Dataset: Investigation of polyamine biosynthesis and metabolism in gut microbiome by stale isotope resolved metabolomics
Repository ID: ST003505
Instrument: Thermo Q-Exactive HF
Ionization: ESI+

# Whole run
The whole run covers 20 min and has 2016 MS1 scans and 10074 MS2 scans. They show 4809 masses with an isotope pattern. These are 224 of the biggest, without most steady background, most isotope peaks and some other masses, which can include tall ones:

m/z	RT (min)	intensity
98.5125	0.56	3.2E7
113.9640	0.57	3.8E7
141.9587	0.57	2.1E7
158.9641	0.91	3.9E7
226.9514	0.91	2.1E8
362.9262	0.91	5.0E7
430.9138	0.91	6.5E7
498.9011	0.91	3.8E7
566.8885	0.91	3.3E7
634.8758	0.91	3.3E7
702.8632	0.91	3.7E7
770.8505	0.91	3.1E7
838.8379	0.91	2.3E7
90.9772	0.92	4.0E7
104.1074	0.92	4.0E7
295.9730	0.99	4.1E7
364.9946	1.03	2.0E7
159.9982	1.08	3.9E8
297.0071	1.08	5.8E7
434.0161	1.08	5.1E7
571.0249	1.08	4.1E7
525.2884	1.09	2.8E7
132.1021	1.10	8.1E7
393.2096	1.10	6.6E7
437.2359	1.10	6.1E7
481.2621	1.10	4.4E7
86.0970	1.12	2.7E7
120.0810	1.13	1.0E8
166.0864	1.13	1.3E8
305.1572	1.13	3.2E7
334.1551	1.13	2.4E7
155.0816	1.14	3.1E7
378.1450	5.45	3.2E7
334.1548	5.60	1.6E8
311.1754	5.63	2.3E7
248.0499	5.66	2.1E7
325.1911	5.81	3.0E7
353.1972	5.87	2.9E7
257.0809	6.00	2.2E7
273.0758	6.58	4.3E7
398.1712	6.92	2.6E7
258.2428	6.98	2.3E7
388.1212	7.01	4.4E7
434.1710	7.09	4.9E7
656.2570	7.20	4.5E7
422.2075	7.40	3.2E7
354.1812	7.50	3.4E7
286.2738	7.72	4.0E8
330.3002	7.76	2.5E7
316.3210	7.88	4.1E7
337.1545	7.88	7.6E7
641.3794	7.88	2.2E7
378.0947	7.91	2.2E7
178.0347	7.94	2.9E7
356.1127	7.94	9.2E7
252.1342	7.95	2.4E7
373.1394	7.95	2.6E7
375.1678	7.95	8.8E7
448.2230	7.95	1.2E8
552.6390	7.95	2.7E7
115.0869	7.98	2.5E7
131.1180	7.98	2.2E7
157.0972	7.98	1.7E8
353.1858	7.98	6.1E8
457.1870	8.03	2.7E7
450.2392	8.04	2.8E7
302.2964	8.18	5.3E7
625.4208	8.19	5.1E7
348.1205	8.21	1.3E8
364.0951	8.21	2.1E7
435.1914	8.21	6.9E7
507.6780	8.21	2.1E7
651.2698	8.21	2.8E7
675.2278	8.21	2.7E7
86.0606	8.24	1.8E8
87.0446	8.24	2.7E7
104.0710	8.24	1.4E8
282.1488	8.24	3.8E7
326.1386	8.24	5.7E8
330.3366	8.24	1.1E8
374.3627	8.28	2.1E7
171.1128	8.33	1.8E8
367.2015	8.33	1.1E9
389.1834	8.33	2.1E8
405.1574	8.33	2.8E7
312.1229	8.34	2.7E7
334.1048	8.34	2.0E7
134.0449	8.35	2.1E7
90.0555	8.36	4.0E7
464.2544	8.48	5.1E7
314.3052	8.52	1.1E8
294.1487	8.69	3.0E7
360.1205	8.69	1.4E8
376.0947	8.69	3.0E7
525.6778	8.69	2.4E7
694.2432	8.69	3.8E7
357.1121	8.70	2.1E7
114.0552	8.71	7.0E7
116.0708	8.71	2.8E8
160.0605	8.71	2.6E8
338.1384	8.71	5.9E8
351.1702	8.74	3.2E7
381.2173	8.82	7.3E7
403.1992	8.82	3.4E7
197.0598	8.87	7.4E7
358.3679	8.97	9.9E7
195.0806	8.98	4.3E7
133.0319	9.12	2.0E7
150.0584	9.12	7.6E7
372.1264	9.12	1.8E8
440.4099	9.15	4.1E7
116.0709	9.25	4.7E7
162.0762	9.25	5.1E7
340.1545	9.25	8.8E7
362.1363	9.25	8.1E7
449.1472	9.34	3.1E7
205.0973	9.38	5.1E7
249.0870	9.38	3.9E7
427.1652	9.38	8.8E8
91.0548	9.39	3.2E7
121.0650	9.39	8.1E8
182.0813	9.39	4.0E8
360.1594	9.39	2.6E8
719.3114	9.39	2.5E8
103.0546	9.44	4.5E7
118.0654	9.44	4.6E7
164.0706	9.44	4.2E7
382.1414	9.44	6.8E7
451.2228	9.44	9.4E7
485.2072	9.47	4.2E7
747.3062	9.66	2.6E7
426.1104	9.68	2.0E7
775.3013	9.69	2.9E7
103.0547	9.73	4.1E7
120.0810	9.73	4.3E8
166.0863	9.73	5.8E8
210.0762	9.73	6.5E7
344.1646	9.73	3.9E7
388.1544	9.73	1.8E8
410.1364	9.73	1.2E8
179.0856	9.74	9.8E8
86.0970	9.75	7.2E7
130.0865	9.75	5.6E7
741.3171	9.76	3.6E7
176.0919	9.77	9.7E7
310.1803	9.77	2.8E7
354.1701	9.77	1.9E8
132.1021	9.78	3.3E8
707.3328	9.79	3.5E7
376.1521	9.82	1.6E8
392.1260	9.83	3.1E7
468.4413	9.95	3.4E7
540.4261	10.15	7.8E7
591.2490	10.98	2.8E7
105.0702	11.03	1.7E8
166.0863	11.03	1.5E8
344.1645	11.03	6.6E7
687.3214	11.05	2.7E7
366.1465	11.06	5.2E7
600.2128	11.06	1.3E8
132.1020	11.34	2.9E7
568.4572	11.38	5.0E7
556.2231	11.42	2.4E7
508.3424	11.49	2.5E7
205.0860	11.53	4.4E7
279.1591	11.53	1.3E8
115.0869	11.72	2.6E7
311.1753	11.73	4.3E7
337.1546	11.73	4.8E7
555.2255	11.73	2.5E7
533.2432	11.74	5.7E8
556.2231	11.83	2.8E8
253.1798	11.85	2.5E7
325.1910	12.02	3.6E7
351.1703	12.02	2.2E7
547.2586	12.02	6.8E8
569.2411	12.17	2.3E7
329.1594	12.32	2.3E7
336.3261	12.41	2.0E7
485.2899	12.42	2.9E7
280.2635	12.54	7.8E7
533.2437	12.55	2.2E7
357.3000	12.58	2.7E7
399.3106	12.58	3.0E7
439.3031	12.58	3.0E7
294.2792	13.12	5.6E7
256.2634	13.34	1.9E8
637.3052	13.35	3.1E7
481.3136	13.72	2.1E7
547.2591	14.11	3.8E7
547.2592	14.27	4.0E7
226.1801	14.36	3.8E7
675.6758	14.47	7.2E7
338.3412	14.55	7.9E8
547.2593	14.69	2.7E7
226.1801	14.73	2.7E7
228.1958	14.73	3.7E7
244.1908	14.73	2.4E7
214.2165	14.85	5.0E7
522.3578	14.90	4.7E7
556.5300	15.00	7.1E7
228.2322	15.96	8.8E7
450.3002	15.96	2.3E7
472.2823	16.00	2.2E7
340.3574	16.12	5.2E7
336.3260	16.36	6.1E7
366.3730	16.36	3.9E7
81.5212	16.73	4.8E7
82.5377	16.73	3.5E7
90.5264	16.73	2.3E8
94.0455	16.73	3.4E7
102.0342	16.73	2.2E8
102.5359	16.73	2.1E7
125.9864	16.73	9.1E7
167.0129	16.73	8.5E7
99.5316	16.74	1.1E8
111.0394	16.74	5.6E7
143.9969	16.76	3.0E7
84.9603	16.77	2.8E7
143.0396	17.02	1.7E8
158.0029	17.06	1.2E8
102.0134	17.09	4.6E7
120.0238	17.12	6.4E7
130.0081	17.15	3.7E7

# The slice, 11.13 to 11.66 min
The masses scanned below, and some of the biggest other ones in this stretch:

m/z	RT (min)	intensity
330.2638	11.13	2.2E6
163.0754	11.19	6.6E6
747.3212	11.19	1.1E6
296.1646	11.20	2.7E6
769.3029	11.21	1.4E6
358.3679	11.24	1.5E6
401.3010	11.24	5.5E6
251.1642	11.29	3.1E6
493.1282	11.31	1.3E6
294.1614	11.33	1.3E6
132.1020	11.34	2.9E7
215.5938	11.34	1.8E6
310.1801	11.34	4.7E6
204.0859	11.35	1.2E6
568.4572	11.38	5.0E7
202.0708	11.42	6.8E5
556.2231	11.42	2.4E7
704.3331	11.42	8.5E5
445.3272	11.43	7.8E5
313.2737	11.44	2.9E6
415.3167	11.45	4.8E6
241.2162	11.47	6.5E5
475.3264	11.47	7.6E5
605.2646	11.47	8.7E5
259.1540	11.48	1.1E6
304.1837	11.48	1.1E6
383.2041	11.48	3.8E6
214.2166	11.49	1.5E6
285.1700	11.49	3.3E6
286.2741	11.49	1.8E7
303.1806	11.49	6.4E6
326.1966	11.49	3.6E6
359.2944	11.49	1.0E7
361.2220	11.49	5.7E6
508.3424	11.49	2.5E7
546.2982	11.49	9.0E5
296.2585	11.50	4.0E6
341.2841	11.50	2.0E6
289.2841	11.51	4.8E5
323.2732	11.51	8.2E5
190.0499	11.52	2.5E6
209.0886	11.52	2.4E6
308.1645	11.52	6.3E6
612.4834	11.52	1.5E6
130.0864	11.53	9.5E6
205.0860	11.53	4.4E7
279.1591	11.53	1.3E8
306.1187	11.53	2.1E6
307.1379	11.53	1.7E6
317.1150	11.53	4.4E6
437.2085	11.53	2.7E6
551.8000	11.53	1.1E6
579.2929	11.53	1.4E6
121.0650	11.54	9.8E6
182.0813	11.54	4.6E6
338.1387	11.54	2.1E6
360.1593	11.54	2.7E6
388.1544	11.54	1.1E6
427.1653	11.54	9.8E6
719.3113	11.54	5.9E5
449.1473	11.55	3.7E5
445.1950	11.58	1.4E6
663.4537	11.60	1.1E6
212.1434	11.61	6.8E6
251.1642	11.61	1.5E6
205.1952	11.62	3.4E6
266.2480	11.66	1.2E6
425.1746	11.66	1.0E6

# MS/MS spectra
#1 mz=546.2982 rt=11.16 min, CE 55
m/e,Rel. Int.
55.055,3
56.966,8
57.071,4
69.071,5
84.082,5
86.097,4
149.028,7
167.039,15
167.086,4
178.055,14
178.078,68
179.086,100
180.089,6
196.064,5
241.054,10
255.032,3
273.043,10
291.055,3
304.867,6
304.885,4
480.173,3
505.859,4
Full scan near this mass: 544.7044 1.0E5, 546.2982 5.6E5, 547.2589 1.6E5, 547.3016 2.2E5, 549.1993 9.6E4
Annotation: Ion formula probably C32H45KNO4+. This ion alone may not settle the call.
Peak assignments: 179.086 C14H11+; 178.078 C14H10+•; 167.086 C13H11+; 84.082 C5H10N+; 69.071 C5H9+

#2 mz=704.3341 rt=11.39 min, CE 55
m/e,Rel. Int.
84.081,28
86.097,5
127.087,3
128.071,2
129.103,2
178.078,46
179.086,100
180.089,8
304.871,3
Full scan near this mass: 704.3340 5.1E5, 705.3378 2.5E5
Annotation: Ion formula probably C42H46N3O7+. Class: Carboxylic acids and derivatives.
Peak assignments: 179.086 C14H11+; 178.078 C14H10+•; 86.097 C5H12N+; 84.081 C5H10N+

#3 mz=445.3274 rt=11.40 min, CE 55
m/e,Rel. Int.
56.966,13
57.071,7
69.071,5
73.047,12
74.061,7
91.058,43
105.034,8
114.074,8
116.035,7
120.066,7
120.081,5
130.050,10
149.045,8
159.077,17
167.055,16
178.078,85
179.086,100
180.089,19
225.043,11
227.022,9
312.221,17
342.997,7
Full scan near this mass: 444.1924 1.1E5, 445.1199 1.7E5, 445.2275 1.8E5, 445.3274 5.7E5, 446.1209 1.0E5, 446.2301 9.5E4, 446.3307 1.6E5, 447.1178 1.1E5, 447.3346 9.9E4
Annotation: Low-mass fragments fit 159.077 C6H11N2O3+, 149.045 C5H9O5+, 130.050 C5H8NO3+, 120.081 C8H10N+, 120.066 C4H10NO3+, 116.035 C4H6NO3+, 74.061 C3H8NO+, 69.071 C5H9+.

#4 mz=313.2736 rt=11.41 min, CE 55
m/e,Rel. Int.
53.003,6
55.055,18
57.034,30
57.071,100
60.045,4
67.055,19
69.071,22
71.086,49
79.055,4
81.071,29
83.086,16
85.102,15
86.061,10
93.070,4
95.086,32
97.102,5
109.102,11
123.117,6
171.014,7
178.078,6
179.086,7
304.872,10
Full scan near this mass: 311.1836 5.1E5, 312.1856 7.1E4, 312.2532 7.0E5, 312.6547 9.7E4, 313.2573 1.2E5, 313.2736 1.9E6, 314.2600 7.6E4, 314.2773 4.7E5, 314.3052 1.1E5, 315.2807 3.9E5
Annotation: Likely the lipid MG 16:0 (C19H38O4, [M+H-H2O]+).
Peak assignments: 123.117 C9H15+; 109.102 C8H13+; 97.102 C7H13+; 95.086 C7H11+; 93.070 C7H9+; 85.102 C6H13+; 83.086 C6H11+; 81.071 C6H9+; 79.055 C6H7+; 71.086 C5H11+; 69.071 C5H9+; 67.055 C5H7+; 57.071 C4H9+; 57.034 C3H5O+; 55.055 C4H7+; 53.003 C3HO+

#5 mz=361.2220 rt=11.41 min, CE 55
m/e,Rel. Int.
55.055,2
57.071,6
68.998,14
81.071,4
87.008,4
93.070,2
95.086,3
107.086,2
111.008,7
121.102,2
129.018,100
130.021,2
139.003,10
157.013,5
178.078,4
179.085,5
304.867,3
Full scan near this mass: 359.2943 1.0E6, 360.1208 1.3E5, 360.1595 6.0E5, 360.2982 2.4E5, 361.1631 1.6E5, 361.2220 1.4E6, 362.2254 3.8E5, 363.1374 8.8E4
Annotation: Likely Tributyl citrate, CCCCOC(=O)CC(O)(CC(=O)OCCCC)C(=O)OCCCC or a close isomer (C18H32O7, [M+H]+).
Candidates for C18H32O7 [M+H]+, with the chance of each: Tributyl citrate, CCCCOC(=O)CC(O)(CC(=O)OCCCC)C(=O)OCCCC: 37%; dibutyl 2-(1-butylperoxyethenyl)-2-hydroxybutanedioate, C=C(OOCCCC)C(O)(CC(=O)OCCCC)C(=O)OCCCC: 8%; tris(2-methylpropyl) 2-hydroxypropane-1,2,3-tricarboxylate, CC(C)COC(=O)CC(O)(CC(=O)OCC(C)C)C(=O)OCC(C)C: 4%; none of these: 51%
Peak assignments: 157.013 C6H5O5+; 129.018 C5H5O4+; 111.008 C5H3O3+; 68.998 C3HO2+; 57.071 C4H9+

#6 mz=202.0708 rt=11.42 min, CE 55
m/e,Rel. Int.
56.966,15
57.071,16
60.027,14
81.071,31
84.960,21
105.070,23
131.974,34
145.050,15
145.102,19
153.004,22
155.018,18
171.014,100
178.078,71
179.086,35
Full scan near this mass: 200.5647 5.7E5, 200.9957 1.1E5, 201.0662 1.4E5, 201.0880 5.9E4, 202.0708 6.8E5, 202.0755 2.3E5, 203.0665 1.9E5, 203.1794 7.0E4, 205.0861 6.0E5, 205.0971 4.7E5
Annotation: Low-mass fragments fit 57.071 C4H9+.

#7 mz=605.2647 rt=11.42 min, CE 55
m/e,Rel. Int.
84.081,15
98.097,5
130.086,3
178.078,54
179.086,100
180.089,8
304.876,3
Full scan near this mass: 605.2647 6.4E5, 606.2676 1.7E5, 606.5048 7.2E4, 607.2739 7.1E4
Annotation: Tentatively CN(C(=O)OCC1c2ccccc2-c2ccccc21)C(CCCCNC(=O)OCC1c2ccccc2-c2ccccc21)C(=O)O or a related isomer (C37H36N2O6, [M+H]+). Class: Fluorenes.
Candidates for C37H36N2O6 [M+H]+, with the chance of each: CN(C(=O)OCC1c2ccccc2-c2ccccc21)C(CCCCNC(=O)OCC1c2ccccc2-c2ccccc21)C(=O)O: 41%; CN(CCCCC(NC(=O)OCC1c2ccccc2-c2ccccc21)C(=O)O)C(=O)OCC1c2ccccc2-c2ccccc21 (in silico): 4%; none of these: 55%
Peak assignments: 179.086 C14H11+; 178.078 C14H10+•; 98.097 C6H12N+; 84.081 C5H10N+

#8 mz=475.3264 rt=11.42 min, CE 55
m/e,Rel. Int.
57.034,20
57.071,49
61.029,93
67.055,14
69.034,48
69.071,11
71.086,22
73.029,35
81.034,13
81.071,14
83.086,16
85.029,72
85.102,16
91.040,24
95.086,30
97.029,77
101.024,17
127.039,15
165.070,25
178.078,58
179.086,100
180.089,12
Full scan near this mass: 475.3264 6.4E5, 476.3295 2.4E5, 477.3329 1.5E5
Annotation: Formula candidates: C25H47O8+, score 0.75. If right, neutral C25H46O8, [M+H]+. If C25H47O8+: assigned product ions: 179.086 C14H11+, 165.070 C13H9+, 127.039 C6H7O3+, 101.024 C4H5O3+, 97.029 C5H5O2+, 95.086 C7H11+, 91.040 C3H7O3+, 85.102 C6H13+, 85.029 C4H5O2+, 83.086 C6H11+, 81.071 C6H9+, 81.034 C5H5O+, 73.029 C3H5O2+, 71.086 C5H11+, 69.071 C5H9+, 69.034 C4H5O+, 67.055 C5H7+, 61.029 C2H5O2+, 57.071 C4H9+, 57.034 C3H5O+.

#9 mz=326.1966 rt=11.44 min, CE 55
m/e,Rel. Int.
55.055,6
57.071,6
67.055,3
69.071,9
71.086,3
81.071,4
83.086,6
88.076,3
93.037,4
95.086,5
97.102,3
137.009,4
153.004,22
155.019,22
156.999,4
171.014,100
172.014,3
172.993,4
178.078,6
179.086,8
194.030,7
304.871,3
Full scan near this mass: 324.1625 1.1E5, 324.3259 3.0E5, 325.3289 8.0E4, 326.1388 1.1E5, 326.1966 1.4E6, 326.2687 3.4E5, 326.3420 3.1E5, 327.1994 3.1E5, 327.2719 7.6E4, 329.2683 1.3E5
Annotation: Low-mass fragments fit 95.086 C7H11+, 83.086 C6H11+, 69.071 C5H9+.

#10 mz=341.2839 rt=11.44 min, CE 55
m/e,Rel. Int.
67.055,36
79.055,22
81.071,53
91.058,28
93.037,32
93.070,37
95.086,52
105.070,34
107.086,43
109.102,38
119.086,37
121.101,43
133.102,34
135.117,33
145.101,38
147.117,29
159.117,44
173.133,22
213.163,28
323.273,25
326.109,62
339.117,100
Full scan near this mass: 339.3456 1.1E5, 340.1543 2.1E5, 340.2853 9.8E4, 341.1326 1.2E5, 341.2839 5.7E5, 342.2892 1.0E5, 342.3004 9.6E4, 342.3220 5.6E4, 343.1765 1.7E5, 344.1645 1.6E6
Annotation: Composition C24H37O+; not identified further.
Peak assignments: 173.133 C13H17+; 159.117 C12H15+; 147.117 C11H15+; 145.101 C11H13+; 135.117 C10H15+; 133.102 C10H13+; 121.101 C9H13+; 119.086 C9H11+; 109.102 C8H13+; 107.086 C8H11+; 105.070 C8H9+; 95.086 C7H11+; 93.070 C7H9+; 81.071 C6H9+; 79.055 C6H7+; 67.055 C5H7+

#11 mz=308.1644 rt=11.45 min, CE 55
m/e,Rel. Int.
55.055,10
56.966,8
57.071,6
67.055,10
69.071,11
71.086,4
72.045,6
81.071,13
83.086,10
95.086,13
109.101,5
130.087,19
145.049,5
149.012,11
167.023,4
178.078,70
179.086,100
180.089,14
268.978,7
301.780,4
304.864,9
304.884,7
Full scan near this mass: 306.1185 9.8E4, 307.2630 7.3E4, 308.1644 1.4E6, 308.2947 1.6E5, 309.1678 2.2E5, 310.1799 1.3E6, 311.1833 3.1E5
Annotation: C20H22NO2+; most likely C20H21NO2 as [M+H]+. No structure assigned. Class: Fluorenes.
Candidates for C20H21NO2 [M+H]+, with the chance of each: 9H-fluoren-9-ylmethyl 2-methylpyrrolidine-1-carboxylate, CC1CCCN1C(=O)OCC1c2ccccc2-c2ccccc21: 5%; 9H-fluoren-9-ylmethyl piperidine-1-carboxylate, O=C(OCC1c2ccccc2-c2ccccc21)N1CCCCC1: 5%; none of these: 90%
Peak assignments: 179.086 C14H11+; 178.078 C14H10+•; 130.087 C6H12NO2+; 109.101 C8H13+; 95.086 C7H11+; 83.086 C6H11+; 81.071 C6H9+; 72.045 C3H6NO+; 71.086 C5H11+; 69.071 C5H9+; 67.055 C5H7+; 57.071 C4H9+; 55.055 C4H7+

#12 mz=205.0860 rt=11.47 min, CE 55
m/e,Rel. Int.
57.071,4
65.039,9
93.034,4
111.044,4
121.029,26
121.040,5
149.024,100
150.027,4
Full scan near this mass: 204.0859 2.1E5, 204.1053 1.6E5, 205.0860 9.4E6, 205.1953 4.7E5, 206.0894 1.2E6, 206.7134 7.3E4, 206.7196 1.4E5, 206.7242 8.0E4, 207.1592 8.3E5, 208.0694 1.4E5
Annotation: [M+H-H2O]+ of C12H14O4, probably Monobutyl phthalate, CCCCOC(=O)c1ccccc1C(=O)O. Class: Benzene and substituted derivatives.
Candidates for C12H14O4 [M+H-H2O]+, with the chance of each: Monobutyl phthalate, CCCCOC(=O)c1ccccc1C(=O)O: 71%; none of these: 29%
Peak assignments: 149.024 C8H5O3+ loss of C4H8; 121.029 C7H5O2+ loss of C5H8O; 93.034 C6H5O+; 65.039 C5H5+; 57.071 C4H9+

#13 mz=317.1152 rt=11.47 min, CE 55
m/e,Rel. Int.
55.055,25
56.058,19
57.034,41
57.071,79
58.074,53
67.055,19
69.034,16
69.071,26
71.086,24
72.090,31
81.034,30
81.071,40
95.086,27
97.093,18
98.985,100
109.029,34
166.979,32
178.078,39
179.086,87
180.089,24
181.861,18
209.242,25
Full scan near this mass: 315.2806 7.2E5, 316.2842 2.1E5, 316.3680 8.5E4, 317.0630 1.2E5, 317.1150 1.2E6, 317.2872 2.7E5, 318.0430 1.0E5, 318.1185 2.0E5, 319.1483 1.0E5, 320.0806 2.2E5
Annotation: Tentatively Dibutyl phthalate, CCCCOC(=O)c1ccccc1C(=O)OCCCC or a related isomer (C16H22O4, [M+K]+). Class: Benzene and substituted derivatives. This ion alone may not settle the call.
Peak assignments: 179.086 C14H11+; 178.078 C14H10+•; 109.029 C6H5O2+; 98.985 C2H4KO2+; 95.086 C7H11+; 81.071 C6H9+; 81.034 C5H5O+; 71.086 C5H11+; 69.071 C5H9+; 69.034 C4H5O+; 67.055 C5H7+; 57.071 C4H9+; 57.034 C3H5O+; 55.055 C4H7+

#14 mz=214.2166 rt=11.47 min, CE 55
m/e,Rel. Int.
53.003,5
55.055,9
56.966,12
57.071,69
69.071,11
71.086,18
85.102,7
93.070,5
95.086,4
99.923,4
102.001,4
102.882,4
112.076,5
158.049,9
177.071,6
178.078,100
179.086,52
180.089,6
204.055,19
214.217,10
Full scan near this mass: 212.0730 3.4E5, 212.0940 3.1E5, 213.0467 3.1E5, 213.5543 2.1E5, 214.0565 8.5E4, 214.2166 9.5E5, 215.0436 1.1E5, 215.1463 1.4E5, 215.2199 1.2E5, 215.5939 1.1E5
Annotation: Ion formula probably C13H28NO+. The call may need more than this one scan. Some main peaks are unassigned, so the spectrum may be mixed.

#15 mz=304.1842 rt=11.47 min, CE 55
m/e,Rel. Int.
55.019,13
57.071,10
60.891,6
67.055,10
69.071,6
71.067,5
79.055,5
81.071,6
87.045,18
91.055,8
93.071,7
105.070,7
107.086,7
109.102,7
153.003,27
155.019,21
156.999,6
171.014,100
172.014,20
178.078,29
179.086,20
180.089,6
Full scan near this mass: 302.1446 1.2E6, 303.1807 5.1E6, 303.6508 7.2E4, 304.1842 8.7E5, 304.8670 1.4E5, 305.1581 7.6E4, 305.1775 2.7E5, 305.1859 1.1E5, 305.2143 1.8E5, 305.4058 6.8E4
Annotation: Low-mass fragments fit 109.102 C8H13+, 107.086 C8H11+, 105.070 C8H9+, 93.071 C7H9+, 91.055 C7H7+, 87.045 C4H7O2+, 81.071 C6H9+, 79.055 C6H7+, 69.071 C5H9+, 67.055 C5H7+.

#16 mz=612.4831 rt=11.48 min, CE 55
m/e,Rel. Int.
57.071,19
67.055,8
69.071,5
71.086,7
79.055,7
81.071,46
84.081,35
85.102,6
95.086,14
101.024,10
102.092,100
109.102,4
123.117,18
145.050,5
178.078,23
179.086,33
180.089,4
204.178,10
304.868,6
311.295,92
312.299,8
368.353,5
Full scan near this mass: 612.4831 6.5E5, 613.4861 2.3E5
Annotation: Ion formula probably C35H66NO7+.
Peak assignments: 368.353 C23H46NO2+; 179.086 C14H11+; 178.078 C14H10+•; 145.050 C6H9O4+; 123.117 C9H15+; 109.102 C8H13+; 102.092 C5H12NO+; 101.024 C4H5O3+; 95.086 C7H11+; 85.102 C6H13+; 84.081 C5H10N+; 81.071 C6H9+; 79.055 C6H7+; 71.086 C5H11+; 69.071 C5H9+; 67.055 C5H7+; 57.071 C4H9+

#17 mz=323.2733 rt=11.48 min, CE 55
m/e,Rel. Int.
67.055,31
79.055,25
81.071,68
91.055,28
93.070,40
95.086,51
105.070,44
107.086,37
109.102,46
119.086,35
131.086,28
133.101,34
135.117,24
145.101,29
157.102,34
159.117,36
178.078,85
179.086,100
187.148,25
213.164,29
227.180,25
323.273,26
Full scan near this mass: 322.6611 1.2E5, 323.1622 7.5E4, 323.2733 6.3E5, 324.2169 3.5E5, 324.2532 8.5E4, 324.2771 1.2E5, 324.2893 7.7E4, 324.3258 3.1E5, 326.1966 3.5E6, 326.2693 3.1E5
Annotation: Ion formula probably C24H35+. This ion alone may not settle the call.
Peak assignments: 323.273 C24H35+ (precursor); 227.180 C17H23+ loss of C7H12; 213.164 C16H21+; 187.148 C14H19+; 159.117 C12H15+; 157.102 C12H13+; 145.101 C11H13+; 135.117 C10H15+; 133.101 C10H13+; 131.086 C10H11+; 119.086 C9H11+; 109.102 C8H13+; 107.086 C8H11+; 105.070 C8H9+; 95.086 C7H11+; 93.070 C7H9+; 91.055 C7H7+; 81.071 C6H9+; 79.055 C6H7+; 67.055 C5H7+

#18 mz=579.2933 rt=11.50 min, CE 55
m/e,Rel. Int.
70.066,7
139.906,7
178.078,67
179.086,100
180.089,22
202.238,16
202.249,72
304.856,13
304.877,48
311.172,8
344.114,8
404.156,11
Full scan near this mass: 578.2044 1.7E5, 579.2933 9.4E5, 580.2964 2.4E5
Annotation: Composition C32H44NaO8+; not identified further. This ion alone may not settle the call.

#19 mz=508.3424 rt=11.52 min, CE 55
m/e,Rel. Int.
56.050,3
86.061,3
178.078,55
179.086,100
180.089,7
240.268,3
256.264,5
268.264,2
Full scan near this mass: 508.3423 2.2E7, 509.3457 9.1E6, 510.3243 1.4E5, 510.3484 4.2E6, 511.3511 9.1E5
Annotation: Ion formula probably C32H46NO4+.
Peak assignments: 256.264 C16H34NO+; 179.086 C14H11+; 178.078 C14H10+•

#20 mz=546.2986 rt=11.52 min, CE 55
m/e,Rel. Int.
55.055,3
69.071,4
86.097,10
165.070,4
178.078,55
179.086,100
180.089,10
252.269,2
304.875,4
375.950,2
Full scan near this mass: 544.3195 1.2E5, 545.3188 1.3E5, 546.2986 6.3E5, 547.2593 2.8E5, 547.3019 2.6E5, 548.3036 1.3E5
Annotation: Ion formula probably C32H45KNO4+. This ion alone may not settle the call.
Peak assignments: 179.086 C14H11+; 178.078 C14H10+•; 86.097 C5H12N+; 69.071 C5H9+

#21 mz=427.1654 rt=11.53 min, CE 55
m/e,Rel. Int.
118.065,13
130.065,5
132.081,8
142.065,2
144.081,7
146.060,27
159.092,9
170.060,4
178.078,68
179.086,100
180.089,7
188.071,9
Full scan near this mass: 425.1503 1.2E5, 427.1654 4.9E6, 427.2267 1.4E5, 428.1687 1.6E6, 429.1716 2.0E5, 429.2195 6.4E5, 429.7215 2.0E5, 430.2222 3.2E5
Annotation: [M+H]+ of C26H22N2O4: O=C(NC(Cc1c[nH]c2ccccc12)C(=O)O)OCC1c2ccccc2-c2ccccc21. Class: Fluorenes.
Candidates for C26H22N2O4 [M+H]+, with the chance of each: O=C(NC(Cc1c[nH]c2ccccc12)C(=O)O)OCC1c2ccccc2-c2ccccc21: 90%; none of these: 10%
Peak assignments: 188.071 C11H10NO2+; 179.086 C14H11+; 178.078 C14H10+•; 170.060 C11H8NO+; 159.092 C10H11N2+ tryptophan immonium; 146.060 C9H8NO+; 144.081 C10H10N+; 132.081 C9H10N+; 130.065 C9H8N+ indolylmethyl (quinolinium); 118.065 C8H8N+

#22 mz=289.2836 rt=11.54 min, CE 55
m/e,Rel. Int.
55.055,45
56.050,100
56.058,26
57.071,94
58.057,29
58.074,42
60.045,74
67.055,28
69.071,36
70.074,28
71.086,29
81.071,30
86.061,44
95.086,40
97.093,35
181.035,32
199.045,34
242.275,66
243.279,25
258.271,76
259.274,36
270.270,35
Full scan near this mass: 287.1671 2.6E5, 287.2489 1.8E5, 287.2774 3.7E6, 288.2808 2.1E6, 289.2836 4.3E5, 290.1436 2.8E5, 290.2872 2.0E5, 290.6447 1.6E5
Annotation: Low-mass fragments fit 86.061 C4H8NO+, 81.071 C6H9+, 71.086 C5H11+, 69.071 C5H9+, 67.055 C5H7+.

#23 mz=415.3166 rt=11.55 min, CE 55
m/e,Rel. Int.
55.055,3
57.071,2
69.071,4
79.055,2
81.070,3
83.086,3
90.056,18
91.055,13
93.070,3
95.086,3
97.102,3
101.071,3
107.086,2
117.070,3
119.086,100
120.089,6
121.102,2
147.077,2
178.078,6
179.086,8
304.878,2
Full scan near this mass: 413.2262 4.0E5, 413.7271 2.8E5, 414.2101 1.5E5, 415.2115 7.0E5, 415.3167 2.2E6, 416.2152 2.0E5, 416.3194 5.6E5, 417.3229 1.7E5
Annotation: Formula candidates: C22H43N2O5+, score 0.76. If right, neutral C22H42N2O5, [M+H]+. If C22H43N2O5+: fragments: 179.086 C14H11+, 119.086 C9H11+, 91.055 C7H7+, 90.056 C3H8NO2+, 69.071 C5H9+.

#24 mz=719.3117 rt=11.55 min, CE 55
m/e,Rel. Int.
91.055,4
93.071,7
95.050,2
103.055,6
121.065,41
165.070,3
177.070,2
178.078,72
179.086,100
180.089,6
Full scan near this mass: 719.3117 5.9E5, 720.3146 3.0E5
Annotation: Ion formula probably C46H43N2O6+.
Candidates for C23H21NO3 [2M+H]+, with the chance of each: 9H-fluoren-9-ylmethyl N-[2-(4-hydroxyphenyl)ethyl]carbamate, O=C(NCCc1ccc(O)cc1)OCC1c2ccccc2-c2ccccc21 (in silico): 19%; none of these: 81%
Peak assignments: 179.086 C14H11+; 178.078 C14H10+•; 121.065 C8H9O+; 103.055 C8H7+; 93.071 C7H9+; 91.055 C7H7+

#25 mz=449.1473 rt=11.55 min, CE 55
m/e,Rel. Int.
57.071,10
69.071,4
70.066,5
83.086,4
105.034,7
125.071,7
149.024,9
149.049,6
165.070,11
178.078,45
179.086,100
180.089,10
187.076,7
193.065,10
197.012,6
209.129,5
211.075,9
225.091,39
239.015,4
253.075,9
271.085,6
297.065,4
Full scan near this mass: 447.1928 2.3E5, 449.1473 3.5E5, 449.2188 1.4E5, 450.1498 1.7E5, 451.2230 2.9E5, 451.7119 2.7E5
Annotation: Appears at about the same time as scan 21, and the two masses fit one molecule, C26H22N2O4, as [M+H]+ there and [M+Na]+ here. [M+Na]+ of C26H22N2O4, probably O=C(NC(Cc1c[nH]c2ccccc12)C(=O)O)OCC1c2ccccc2-c2ccccc21. Class: Fluorenes. This ion alone may not settle the call.
Peak assignments: 297.065 C17H10N2NaO2+; 271.085 C16H12N2NaO+; 253.075 C16H10N2Na+; 225.091 C15H13O2+; 211.075 C14H11O2+; 193.065 C14H9O+; 187.076 C12H11O2+; 179.086 C14H11+; 178.078 C14H10+•; 165.070 C13H9+; 149.024 C8H5O3+; 125.071 C6H9N2O+; 105.034 C7H5O+; 70.066 C4H8N+; 69.071 C5H9+; 57.071 C4H9+

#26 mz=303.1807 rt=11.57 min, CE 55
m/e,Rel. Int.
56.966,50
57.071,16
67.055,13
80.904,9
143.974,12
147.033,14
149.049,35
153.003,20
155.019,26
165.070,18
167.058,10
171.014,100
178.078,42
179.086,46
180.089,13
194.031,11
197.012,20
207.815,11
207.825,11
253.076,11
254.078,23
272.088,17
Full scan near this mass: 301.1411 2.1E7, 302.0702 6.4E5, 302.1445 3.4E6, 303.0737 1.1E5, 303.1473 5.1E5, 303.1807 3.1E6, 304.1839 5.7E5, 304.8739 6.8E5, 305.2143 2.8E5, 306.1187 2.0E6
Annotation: Low-mass fragments fit 67.055 C5H7+, 57.071 C4H9+.

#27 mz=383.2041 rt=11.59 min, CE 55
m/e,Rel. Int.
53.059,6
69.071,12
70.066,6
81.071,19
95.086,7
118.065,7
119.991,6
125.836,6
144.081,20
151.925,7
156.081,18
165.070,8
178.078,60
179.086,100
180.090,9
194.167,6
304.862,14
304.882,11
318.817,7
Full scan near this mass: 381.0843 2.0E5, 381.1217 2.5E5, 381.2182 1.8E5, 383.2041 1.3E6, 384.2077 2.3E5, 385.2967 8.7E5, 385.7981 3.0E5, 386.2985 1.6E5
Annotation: Elutes with scan 5, and together they fit one molecule, C18H32O7, as [M+H]+ there and [M+Na]+ here. [M+Na]+ of C18H32O7, probably Tributyl citrate, CCCCOC(=O)CC(O)(CC(=O)OCCCC)C(=O)OCCCC. This ion alone may not settle the call.
Peak assignments: 179.086 C14H11+; 178.078 C14H10+•; 165.070 C13H9+; 95.086 C7H11+; 81.071 C6H9+; 69.071 C5H9+

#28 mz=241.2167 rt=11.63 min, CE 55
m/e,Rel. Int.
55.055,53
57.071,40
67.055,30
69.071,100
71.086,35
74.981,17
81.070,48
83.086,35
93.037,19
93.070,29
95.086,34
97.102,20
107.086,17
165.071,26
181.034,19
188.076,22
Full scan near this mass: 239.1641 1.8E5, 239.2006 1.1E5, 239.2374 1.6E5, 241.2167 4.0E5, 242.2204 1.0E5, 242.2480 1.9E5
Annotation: C15H29O2+; most likely C15H28O2 as [M+H]+. No structure assigned.
Peak assignments: 107.086 C8H11+; 97.102 C7H13+; 95.086 C7H11+; 93.070 C7H9+; 83.086 C6H11+; 81.070 C6H9+; 71.086 C5H11+; 69.071 C5H9+; 67.055 C5H7+; 57.071 C4H9+; 55.055 C4H7+

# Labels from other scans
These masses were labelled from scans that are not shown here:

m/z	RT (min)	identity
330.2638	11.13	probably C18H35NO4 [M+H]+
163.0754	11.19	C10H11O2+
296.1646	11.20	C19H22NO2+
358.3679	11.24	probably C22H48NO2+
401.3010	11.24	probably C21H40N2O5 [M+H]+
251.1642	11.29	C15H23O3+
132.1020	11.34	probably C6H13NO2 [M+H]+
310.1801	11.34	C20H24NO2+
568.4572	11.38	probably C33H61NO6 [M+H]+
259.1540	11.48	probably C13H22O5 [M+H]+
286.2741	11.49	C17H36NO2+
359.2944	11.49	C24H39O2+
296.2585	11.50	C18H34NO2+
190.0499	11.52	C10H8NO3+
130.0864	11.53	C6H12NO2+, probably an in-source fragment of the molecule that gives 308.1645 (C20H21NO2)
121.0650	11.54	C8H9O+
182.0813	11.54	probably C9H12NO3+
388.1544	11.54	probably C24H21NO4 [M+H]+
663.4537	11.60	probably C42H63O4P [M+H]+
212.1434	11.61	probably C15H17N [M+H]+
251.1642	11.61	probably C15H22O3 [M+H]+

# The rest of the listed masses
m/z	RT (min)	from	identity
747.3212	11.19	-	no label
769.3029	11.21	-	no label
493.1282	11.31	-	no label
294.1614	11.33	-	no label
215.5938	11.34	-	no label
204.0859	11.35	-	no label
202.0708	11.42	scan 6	no label
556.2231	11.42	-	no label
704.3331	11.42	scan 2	tentatively C42H46N3O7+
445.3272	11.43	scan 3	no label
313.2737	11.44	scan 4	likely MG 16:0, C19H38O4 [M+H-H2O]+
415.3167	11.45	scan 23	no label
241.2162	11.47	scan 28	probably C15H28O2 [M+H]+
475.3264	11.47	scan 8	no label
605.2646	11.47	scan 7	tentatively CN(C(=O)OCC1c2ccccc2-c2ccccc21)C(CCCCNC(=O)OCC1c2ccccc2-c2ccccc21)C(=O)O or an isomer, C37H36N2O6 [M+H]+
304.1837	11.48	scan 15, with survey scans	probably an isotope peak of 303.1806
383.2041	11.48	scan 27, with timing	probably [M+Na]+ of the molecule that gives 361.2220 (likely Tributyl citrate or an isomer), usually a lab contaminant
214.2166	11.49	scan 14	tentatively C13H28NO+ (the spectrum may be mixed)
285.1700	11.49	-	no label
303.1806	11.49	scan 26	no label
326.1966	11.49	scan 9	no label
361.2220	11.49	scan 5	likely Tributyl citrate or an isomer, C18H32O7 [M+H]+, usually a lab contaminant
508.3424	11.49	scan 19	tentatively C32H46NO4+
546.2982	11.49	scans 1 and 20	tentatively C32H45KNO4+
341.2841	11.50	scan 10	C24H37O+
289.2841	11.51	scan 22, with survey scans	probably an isotope peak of 288.2808
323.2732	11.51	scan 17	tentatively C24H35+
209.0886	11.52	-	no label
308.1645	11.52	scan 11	probably C20H21NO2 [M+H]+
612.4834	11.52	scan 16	tentatively C35H66NO7+
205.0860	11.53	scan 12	likely Monobutyl phthalate, C12H14O4 [M+H-H2O]+, usually a lab contaminant
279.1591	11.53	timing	probably [M+H]+ of the molecule that gives 317.1150 (tentatively Dibutyl phthalate or an isomer), usually a lab contaminant
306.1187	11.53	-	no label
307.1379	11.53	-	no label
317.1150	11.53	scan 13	tentatively Dibutyl phthalate or an isomer, C16H22O4 [M+K]+, usually a lab contaminant
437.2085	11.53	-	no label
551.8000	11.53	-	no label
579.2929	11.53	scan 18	probably C32H44NaO8+
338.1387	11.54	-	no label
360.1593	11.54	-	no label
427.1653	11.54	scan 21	O=C(NC(Cc1c[nH]c2ccccc12)C(=O)O)OCC1c2ccccc2-c2ccccc21, C26H22N2O4 [M+H]+
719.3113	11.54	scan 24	tentatively C46H43N2O6+
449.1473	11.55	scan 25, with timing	probably [M+Na]+ of the molecule that gives 427.1653 (C26H22N2O4)
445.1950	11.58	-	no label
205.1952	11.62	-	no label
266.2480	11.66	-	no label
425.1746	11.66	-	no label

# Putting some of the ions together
- At 11.49 min, 2 masses probably come from one molecule, likely Tributyl citrate or an isomer (C18H32O7), usually a lab contaminant: 361.2220 [M+H]+ and 383.2041 [M+Na]+.
- At 11.52 min, 2 masses probably come from one molecule, C20H21NO2: 308.1645 [M+H]+ and 130.0864 fragment.
- At 11.53 min, 2 masses probably come from one molecule, tentatively Dibutyl phthalate or an isomer (C16H22O4), usually a lab contaminant: 317.1150 [M+K]+ and 279.1591 [M+H]+.
- At 11.54 min, 2 masses probably come from one molecule, O=C(NC(Cc1c[nH]c2ccccc12)C(=O)O)OCC1c2ccccc2-c2ccccc21 (C26H22N2O4): 427.1653 [M+H]+ and 449.1473 [M+Na]+.